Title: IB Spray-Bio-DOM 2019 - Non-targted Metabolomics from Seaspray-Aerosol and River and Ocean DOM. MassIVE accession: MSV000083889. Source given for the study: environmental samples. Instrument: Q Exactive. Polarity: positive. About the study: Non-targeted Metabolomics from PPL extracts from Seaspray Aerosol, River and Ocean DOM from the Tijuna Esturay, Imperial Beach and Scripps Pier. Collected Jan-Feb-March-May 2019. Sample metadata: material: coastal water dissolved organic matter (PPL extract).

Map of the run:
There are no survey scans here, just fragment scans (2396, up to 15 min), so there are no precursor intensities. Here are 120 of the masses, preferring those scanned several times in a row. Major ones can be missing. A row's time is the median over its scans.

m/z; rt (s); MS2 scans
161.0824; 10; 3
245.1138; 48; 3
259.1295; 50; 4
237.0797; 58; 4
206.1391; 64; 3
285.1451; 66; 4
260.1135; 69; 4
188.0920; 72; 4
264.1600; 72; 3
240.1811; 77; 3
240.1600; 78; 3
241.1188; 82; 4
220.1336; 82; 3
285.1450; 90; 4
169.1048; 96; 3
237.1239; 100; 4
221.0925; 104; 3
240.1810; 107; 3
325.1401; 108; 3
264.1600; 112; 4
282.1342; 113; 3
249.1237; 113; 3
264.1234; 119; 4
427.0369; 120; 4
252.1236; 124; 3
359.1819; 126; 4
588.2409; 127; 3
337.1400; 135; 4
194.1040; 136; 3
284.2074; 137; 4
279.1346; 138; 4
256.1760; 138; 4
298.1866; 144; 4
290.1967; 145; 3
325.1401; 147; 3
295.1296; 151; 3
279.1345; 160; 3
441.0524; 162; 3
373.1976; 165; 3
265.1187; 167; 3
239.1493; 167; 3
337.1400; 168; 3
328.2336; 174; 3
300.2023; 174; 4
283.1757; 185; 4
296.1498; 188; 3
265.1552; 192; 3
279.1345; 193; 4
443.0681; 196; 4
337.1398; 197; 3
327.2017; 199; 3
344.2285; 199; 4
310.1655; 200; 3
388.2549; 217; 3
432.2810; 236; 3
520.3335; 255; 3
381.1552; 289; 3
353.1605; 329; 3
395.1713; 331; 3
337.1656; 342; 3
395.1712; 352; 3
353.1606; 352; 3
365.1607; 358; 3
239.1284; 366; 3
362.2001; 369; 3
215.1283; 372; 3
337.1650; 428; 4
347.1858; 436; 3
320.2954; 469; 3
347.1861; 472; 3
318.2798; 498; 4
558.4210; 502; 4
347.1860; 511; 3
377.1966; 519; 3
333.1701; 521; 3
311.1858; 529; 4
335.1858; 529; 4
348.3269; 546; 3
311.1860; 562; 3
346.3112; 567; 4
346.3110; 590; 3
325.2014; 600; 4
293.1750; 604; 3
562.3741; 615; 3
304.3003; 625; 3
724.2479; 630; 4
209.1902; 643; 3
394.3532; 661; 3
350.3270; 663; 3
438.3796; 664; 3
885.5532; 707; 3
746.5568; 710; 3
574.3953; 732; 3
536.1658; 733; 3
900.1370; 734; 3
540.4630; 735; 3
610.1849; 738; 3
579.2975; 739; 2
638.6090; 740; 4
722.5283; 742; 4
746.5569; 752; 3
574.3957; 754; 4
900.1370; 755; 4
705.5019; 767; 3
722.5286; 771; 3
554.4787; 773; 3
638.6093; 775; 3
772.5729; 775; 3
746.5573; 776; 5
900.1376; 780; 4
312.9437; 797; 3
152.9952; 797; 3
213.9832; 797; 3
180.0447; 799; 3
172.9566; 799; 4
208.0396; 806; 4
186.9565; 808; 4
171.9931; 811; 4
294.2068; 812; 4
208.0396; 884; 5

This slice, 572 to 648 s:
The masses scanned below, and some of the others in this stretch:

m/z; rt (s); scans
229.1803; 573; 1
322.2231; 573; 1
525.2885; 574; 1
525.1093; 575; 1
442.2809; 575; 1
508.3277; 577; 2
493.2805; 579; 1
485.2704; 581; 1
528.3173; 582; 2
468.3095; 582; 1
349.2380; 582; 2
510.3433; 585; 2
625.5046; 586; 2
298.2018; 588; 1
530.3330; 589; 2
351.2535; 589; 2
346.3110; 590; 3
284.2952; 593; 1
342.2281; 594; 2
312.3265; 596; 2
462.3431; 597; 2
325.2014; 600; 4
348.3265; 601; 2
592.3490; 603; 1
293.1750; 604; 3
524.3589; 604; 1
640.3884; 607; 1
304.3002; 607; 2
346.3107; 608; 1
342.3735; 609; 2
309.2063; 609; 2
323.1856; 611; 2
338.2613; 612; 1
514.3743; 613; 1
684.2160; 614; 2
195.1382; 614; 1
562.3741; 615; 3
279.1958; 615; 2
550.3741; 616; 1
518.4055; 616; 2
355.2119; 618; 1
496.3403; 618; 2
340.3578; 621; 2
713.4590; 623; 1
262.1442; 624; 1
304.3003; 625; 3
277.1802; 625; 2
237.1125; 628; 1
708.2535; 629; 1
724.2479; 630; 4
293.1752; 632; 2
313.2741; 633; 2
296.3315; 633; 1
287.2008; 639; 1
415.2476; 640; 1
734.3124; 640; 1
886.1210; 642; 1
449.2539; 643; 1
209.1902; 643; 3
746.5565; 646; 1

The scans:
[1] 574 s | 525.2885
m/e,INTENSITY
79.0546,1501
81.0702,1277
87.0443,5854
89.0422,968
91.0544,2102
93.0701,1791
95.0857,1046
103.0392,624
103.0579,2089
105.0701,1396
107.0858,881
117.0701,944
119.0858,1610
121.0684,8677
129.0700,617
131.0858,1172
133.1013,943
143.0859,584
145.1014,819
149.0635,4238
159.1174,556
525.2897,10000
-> Formula candidates: C28H45O7S+, score 0.78. The first would be C28H44O7S as [M+H]+. Under C28H45O7S+: fragment formulas: 159.1174 C12H15+, 149.0635 C6H13O2S+, 145.1014 C11H13+, 143.0859 C11H11+, 133.1013 C10H13+, 131.0858 C10H11+, 129.0700 C10H9+, 121.0684 C5H13OS+, 119.0858 C9H11+, 117.0701 C9H9+, 107.0858 C8H11+, 105.0701 C8H9+, 103.0579 C5H11S+, 103.0392 C4H7O3+, 95.0857 C7H11+, 93.0701 C7H9+, 91.0544 C7H7+, 89.0422 C4H9S+, 87.0443 C4H7O2+, 81.0702 C6H9+, 79.0546 C6H7+.

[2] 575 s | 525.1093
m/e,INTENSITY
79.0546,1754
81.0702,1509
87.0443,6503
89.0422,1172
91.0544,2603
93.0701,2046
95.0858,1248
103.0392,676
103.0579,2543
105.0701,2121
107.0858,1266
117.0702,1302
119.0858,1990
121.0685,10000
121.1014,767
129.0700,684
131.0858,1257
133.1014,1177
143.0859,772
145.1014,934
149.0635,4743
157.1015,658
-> Low-mass fragments fit 157.1015 C12H13+, 145.1014 C11H13+, 143.0859 C11H11+, 133.1014 C10H13+, 131.0858 C10H11+, 129.0700 C10H9+, 121.1014 C9H13+, 119.0858 C9H11+, 117.0702 C9H9+, 107.0858 C8H11+, 105.0701 C8H9+, 103.0392 C4H7O3+, 95.0858 C7H11+, 93.0701 C7H9+, 91.0544 C7H7+, 87.0443 C4H7O2+, 81.0702 C6H9+, 79.0546 C6H7+.

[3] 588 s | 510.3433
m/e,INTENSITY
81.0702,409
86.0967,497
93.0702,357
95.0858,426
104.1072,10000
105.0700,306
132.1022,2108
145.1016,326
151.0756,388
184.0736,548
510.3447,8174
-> [M+H]+ of C28H47NO7; probably LDGCC 18:4, CCC=CCC=CCC=CCC=CCCCCC(=O)OCC(O)COC(OCC[N+](C)(C)C)C(=O)[O-] or a near isomer. (p = 0.74).
Peak assignments:
  510.3447 precursor
  132.1022 C6H14NO2+
  104.1072 C5H14NO+
  95.0858 C7H11+
  86.0967 C5H12N+
  81.0702 C6H9+

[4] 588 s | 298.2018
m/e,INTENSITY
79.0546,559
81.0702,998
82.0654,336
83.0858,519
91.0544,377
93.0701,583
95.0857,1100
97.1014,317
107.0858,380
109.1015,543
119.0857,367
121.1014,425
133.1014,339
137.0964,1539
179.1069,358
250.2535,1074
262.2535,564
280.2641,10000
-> Ion formula probably C16H28NO4+. Much of the strong signal is not assigned to this ion.

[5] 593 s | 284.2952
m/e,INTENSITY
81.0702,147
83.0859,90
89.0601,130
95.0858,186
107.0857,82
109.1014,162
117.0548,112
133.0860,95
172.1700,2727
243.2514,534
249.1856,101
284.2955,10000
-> Likely formula C18H37NO ([M+H]+, ion C18H38NO+). A better scan would help confirm this. (p = 0.76).
Peak assignments:
  284.2955 precursor
  172.1700 C10H22NO+
  109.1014 C8H13+
  95.0858 C7H11+
  81.0702 C6H9+
Possible structures for C18H37NO [M+H]+ (probability):
  8-methyl-N-octylnonanamide, CCCCCCCCNC(=O)CCCCCCC(C)C (0.08)
  N-(6-methylheptyl)decanamide, CCCCCCCCCC(=O)NCCCCCC(C)C (0.07)
  Dodecanamide, N-hexyl-, CCCCCCCCCCCC(=O)NCCCCCC (0.05)
  something else (0.80)

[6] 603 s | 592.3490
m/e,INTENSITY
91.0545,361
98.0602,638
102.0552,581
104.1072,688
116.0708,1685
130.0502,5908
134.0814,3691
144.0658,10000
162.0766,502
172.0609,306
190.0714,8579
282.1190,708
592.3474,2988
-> Formula candidates: C32H50NO9+, score 0.86. Under C32H50NO9+: fragment formulas: 282.1190 C10H20NO8+, 190.0714 C7H12NO5+, 162.0766 C6H12NO4+.

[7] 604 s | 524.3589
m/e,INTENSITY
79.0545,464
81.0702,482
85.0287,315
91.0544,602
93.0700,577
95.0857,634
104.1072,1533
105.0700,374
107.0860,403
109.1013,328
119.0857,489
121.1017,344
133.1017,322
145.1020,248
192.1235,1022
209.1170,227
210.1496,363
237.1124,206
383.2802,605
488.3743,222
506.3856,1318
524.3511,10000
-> Low-mass fragments fit 133.1017 C10H13+, 121.1017 C9H13+, 119.0857 C9H11+, 109.1013 C8H13+, 107.0860 C8H11+, 105.0700 C8H9+, 104.1072 C5H14NO+, 95.0857 C7H11+, 93.0700 C7H9+, 91.0544 C7H7+, 85.0287 C4H5O2+, 81.0702 C6H9+, 79.0545 C6H7+.

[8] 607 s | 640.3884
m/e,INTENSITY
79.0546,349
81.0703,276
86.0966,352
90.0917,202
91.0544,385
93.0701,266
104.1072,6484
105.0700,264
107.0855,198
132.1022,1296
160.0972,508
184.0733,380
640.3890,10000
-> Ion formula probably C28H59NNaO13+. This ion alone may not settle the call. (p = 0.69).
Peak assignments:
  640.3890 precursor
  160.0972 C7H14NO3+
  132.1022 C6H14NO2+
  105.0700 C8H9+
  104.1072 C5H14NO+
  93.0701 C7H9+
  91.0544 C7H7+
  86.0966 C5H12N+
  81.0703 C6H9+
  79.0546 C6H7+

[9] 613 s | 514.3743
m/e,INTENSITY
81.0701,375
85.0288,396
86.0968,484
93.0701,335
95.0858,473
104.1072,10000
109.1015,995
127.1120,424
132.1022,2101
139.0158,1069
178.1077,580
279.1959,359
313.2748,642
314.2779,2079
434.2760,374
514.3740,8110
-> [M+H]+ of C28H51NO7; a weak lead is LDGCC 18:2, CCCCCC=CCC=CCCCCCCCC(=O)OCC(O)COC(OCC[N+](C)(C)C)C(=O)[O-] or something close to it. (p = 0.57).
Peak assignments:
  514.3740 precursor
  313.2748 C19H37O3+
  178.1077 C7H16NO4+
  132.1022 C6H14NO2+
  127.1120 C8H15O+
  109.1015 C8H13+
  104.1072 C5H14NO+
  95.0858 C7H11+
  86.0968 C5H12N+
Possible structures for C28H51NO7 [M+H]+ (probability):
  LDGCC 18:2, CCCCCC=CCC=CCCCCCCCC(=O)OCC(O)COC(OCC[N+](C)(C)C)C(=O)[O-] (0.10)
  something else (0.90)

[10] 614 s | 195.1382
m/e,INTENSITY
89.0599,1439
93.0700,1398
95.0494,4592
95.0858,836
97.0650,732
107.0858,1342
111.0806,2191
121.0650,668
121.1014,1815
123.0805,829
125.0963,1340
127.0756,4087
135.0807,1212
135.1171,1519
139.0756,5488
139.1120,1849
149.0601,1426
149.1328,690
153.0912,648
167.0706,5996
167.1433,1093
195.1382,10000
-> Likely formula C12H18O2 ([M+H]+, ion C12H19O2+). (p = 0.86).
Peak assignments:
  195.1382 precursor
  167.1433 C11H19O+ loss of CO
  153.0912 C9H13O2+ loss of C3H6
  149.1328 C11H17+ loss of CH2O2
  139.1120 C9H15O+ loss of C3H4O
  139.0756 C8H11O2+ loss of C4H8
  135.1171 C10H15+ loss of C2H4O2
  135.0807 C9H11O+ loss of C3H8O
  127.0756 C7H11O2+ loss of C5H8
  125.0963 C8H13O+ loss of C4H6O
  123.0805 C8H11O+ loss of C4H8O
  121.1014 C9H13+ loss of C3H6O2
  121.0650 C8H9O+ loss of C4H10O
  111.0806 C7H11O+ loss of C5H8O
  107.0858 C8H11+ loss of C4H8O2
  97.0650 C6H9O+ loss of C6H10O
  95.0858 C7H11+
  95.0494 C6H7O+
  93.0700 C7H9+

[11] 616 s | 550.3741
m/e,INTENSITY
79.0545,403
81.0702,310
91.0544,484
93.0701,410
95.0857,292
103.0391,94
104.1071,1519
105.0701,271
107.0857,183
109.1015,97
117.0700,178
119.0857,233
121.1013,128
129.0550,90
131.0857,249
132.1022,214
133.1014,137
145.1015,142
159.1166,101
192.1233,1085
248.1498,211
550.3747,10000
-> Ion formula probably C31H52NO7+. (p = 0.76).
Peak assignments:
  550.3747 precursor
  248.1498 C11H22NO5+
  192.1233 C8H18NO4+
  159.1166 C12H15+
  145.1015 C11H13+
  133.1014 C10H13+
  132.1022 C6H14NO2+
  131.0857 C10H11+
  129.0550 C6H9O3+
  121.1013 C9H13+
  119.0857 C9H11+
  117.0700 C9H9+
  109.1015 C8H13+
  107.0857 C8H11+
  105.0701 C8H9+
  104.1071 C5H14NO+
  103.0391 C4H7O3+
  95.0857 C7H11+
  93.0701 C7H9+
  91.0544 C7H7+
  81.0702 C6H9+
  79.0545 C6H7+

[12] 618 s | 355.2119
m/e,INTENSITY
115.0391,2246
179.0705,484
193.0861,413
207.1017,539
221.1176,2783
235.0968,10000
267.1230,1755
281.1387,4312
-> Ion formula probably C19H31O6+. This ion alone may not settle the call. (p = 0.69).
Peak assignments:
  281.1387 C15H21O5+ loss of C4H10O
  267.1230 C14H19O5+ loss of C5H12O
  221.1176 C13H17O3+
  207.1017 C12H15O3+
  193.0861 C11H13O3+
  179.0705 C10H11O3+
  115.0391 C5H7O3+

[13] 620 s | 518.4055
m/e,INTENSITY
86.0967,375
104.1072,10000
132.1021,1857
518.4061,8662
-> [M+H]+ of C28H55NO7; a weak lead is LDGCC 18:0, CCCCCCCCCCCCCCCCCC(=O)OCC(O)COC(OCC[N+](C)(C)C)C(=O)[O-] or something close to it. (p = 0.61).
Peak assignments:
  518.4061 precursor
  132.1021 C6H14NO2+
  104.1072 C5H14NO+

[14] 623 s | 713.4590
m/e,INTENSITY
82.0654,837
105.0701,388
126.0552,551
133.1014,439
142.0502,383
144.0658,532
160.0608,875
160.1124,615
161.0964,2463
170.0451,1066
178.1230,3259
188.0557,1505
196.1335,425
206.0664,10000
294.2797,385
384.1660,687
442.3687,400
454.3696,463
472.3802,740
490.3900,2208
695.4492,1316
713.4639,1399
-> Ion formula probably C37H65N2O11+. (p = 0.79).
Peak assignments:
  713.4639 precursor
  695.4492 C37H63N2O10+ loss of H2O
  490.3900 C30H52NO4+
  472.3802 C30H50NO3+
  454.3696 C30H48NO2+
  442.3687 C29H48NO2+
  384.1660 C18H26NO8+
  206.0664 C7H12NO6+
  196.1335 C11H18NO2+
  188.0557 C7H10NO5+
  178.1230 C11H16NO+
  170.0451 C7H8NO4+
  161.0964 C11H13O+
  160.1124 C11H14N+
  160.0608 C6H10NO4+
  144.0658 C6H10NO3+
  133.1014 C10H13+
  126.0552 C6H8NO2+
  82.0654 C5H8N+

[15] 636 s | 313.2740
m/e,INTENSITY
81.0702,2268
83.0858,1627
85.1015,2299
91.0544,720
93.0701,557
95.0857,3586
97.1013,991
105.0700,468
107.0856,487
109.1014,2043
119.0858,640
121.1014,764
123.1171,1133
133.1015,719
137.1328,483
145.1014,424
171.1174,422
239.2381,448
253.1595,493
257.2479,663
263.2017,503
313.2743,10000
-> Ion formula C19H37O3+; adduct and structure open. (p = 1.00).
Peak assignments:
  313.2743 precursor
  257.2479 C16H33O2+ loss of C3H4O
  239.2381 C16H31O+ loss of C3H6O2
  145.1014 C11H13+
  137.1328 C10H17+
  133.1015 C10H13+
  123.1171 C9H15+
  121.1014 C9H13+
  119.0858 C9H11+
  109.1014 C8H13+
  107.0856 C8H11+
  105.0700 C8H9+
  97.1013 C7H13+
  95.0857 C7H11+
  93.0701 C7H9+
  91.0544 C7H7+
  85.1015 C6H13+
  83.0858 C6H11+
  81.0702 C6H9+

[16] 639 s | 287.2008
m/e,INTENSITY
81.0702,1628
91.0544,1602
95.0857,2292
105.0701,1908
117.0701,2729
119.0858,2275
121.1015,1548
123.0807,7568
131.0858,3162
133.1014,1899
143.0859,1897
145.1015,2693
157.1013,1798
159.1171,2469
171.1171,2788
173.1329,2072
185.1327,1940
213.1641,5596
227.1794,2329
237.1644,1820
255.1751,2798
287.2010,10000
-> Ion formula C19H27O2+; adduct and structure open. (p = 1.00).
Peak assignments:
  287.2010 precursor
  255.1751 C18H23O+ loss of CH4O
  237.1644 C18H21+
  227.1794 C17H23+ loss of C2H4O2
  213.1641 C16H21+ loss of C3H6O2
  185.1327 C14H17+
  173.1329 C13H17+
  171.1171 C13H15+
  159.1171 C12H15+
  157.1013 C12H13+
  145.1015 C11H13+
  143.0859 C11H11+
  133.1014 C10H13+
  131.0858 C10H11+
  123.0807 C8H11O+
  121.1015 C9H13+
  119.0858 C9H11+
  117.0701 C9H9+
  105.0701 C8H9+
  95.0857 C7H11+
  91.0544 C7H7+
  81.0702 C6H9+

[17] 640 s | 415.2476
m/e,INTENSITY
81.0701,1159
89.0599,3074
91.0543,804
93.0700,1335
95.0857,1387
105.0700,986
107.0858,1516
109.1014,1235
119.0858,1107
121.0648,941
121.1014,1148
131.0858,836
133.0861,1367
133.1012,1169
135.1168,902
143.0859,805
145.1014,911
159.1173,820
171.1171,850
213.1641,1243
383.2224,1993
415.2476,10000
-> Ion formula C25H35O5+; adduct and structure open. A better scan would help confirm this. (p = 0.97).
Peak assignments:
  415.2476 precursor
  383.2224 C24H31O4+ loss of CH4O
  213.1641 C16H21+
  171.1171 C13H15+
  159.1173 C12H15+
  145.1014 C11H13+
  143.0859 C11H11+
  135.1168 C10H15+
  133.1012 C10H13+
  131.0858 C10H11+
  121.1014 C9H13+
  121.0648 C8H9O+
  119.0858 C9H11+
  109.1014 C8H13+
  107.0858 C8H11+
  105.0700 C8H9+
  95.0857 C7H11+
  93.0700 C7H9+
  91.0543 C7H7+
  81.0701 C6H9+

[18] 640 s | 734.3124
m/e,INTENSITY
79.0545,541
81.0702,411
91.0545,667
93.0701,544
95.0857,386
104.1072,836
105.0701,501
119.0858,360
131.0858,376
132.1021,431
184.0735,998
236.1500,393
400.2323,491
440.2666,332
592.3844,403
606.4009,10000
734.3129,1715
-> Low-mass fragments fit 105.0701 C8H9+, 104.1072 C5H14NO+, 93.0701 C7H9+, 91.0545 C7H7+, 79.0545 C6H7+.

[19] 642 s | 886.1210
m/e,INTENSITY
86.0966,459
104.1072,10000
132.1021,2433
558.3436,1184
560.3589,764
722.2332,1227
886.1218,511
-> Low-mass fragments fit 132.1021 C6H14NO2+, 104.1072 C5H14NO+.

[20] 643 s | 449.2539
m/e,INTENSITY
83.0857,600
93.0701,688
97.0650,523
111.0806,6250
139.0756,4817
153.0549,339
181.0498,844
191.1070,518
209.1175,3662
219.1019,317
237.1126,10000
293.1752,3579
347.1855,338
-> Ion formula C25H37O7+; adduct and structure open. (p = 0.97).
Peak assignments:
  293.1752 C17H25O4+
  237.1126 C13H17O4+
  209.1175 C12H17O3+
  191.1070 C12H15O2+
  181.0498 C9H9O4+
  139.0756 C8H11O2+
  111.0806 C7H11O+
  97.0650 C6H9O+
  93.0701 C7H9+
  83.0857 C6H11+

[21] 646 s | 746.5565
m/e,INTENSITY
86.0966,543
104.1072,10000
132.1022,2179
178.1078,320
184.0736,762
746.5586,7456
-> Likely formula C44H75NO8 ([M+H]+, ion C44H76NO8+). (p = 0.99). Class: Glycerolipids.
Peak assignments:
  746.5586 precursor
  132.1022 C6H14NO2+
  104.1072 C5H14NO+
  86.0966 C5H12N+

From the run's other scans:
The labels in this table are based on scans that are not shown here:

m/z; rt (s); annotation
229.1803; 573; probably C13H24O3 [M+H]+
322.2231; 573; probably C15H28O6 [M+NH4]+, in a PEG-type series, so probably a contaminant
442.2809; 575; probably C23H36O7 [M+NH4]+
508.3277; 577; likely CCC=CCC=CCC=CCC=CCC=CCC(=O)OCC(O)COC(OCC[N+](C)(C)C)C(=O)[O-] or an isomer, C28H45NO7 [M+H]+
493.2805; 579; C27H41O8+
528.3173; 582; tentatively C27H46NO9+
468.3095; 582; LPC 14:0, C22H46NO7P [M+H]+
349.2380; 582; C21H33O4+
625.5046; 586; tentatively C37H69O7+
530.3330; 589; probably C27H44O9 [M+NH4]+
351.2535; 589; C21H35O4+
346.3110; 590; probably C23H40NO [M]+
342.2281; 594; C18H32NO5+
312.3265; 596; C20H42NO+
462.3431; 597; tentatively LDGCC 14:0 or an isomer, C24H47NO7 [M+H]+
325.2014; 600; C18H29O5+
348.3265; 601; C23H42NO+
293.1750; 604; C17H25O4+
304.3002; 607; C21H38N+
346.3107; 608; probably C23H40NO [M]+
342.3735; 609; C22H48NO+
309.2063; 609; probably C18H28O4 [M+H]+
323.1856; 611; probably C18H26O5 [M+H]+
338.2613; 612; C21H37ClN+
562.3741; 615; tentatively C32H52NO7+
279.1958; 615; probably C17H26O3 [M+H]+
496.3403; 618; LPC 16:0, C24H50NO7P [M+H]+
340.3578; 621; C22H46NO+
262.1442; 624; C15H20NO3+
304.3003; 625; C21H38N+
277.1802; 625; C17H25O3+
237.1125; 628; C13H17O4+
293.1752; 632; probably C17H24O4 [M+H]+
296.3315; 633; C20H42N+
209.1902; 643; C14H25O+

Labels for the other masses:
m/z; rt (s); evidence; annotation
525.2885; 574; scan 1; unknown
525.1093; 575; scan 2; unknown
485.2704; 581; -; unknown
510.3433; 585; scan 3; likely LDGCC 18:4 or an isomer, C28H47NO7 [M+H]+
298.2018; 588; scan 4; tentatively C16H28NO4+ (the spectrum may be mixed)
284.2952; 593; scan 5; probably C18H37NO [M+H]+
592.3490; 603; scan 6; unknown
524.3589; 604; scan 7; unknown
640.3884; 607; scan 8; tentatively C28H59NNaO13+
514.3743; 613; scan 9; tentatively LDGCC 18:2 or an isomer, C28H51NO7 [M+H]+
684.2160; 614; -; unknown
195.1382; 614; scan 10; probably C12H18O2 [M+H]+
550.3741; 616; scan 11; tentatively C31H52NO7+
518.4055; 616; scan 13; tentatively LDGCC 18:0 or an isomer, C28H55NO7 [M+H]+
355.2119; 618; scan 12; tentatively C19H31O6+
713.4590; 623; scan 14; tentatively C37H65N2O11+
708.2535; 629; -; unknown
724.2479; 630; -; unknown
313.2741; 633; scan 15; C19H37O3+
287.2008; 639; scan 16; C19H27O2+
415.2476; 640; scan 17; probably C25H35O5+
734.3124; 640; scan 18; unknown
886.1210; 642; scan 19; unknown
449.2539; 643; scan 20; C25H37O7+
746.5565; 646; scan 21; probably C44H75NO8 [M+H]+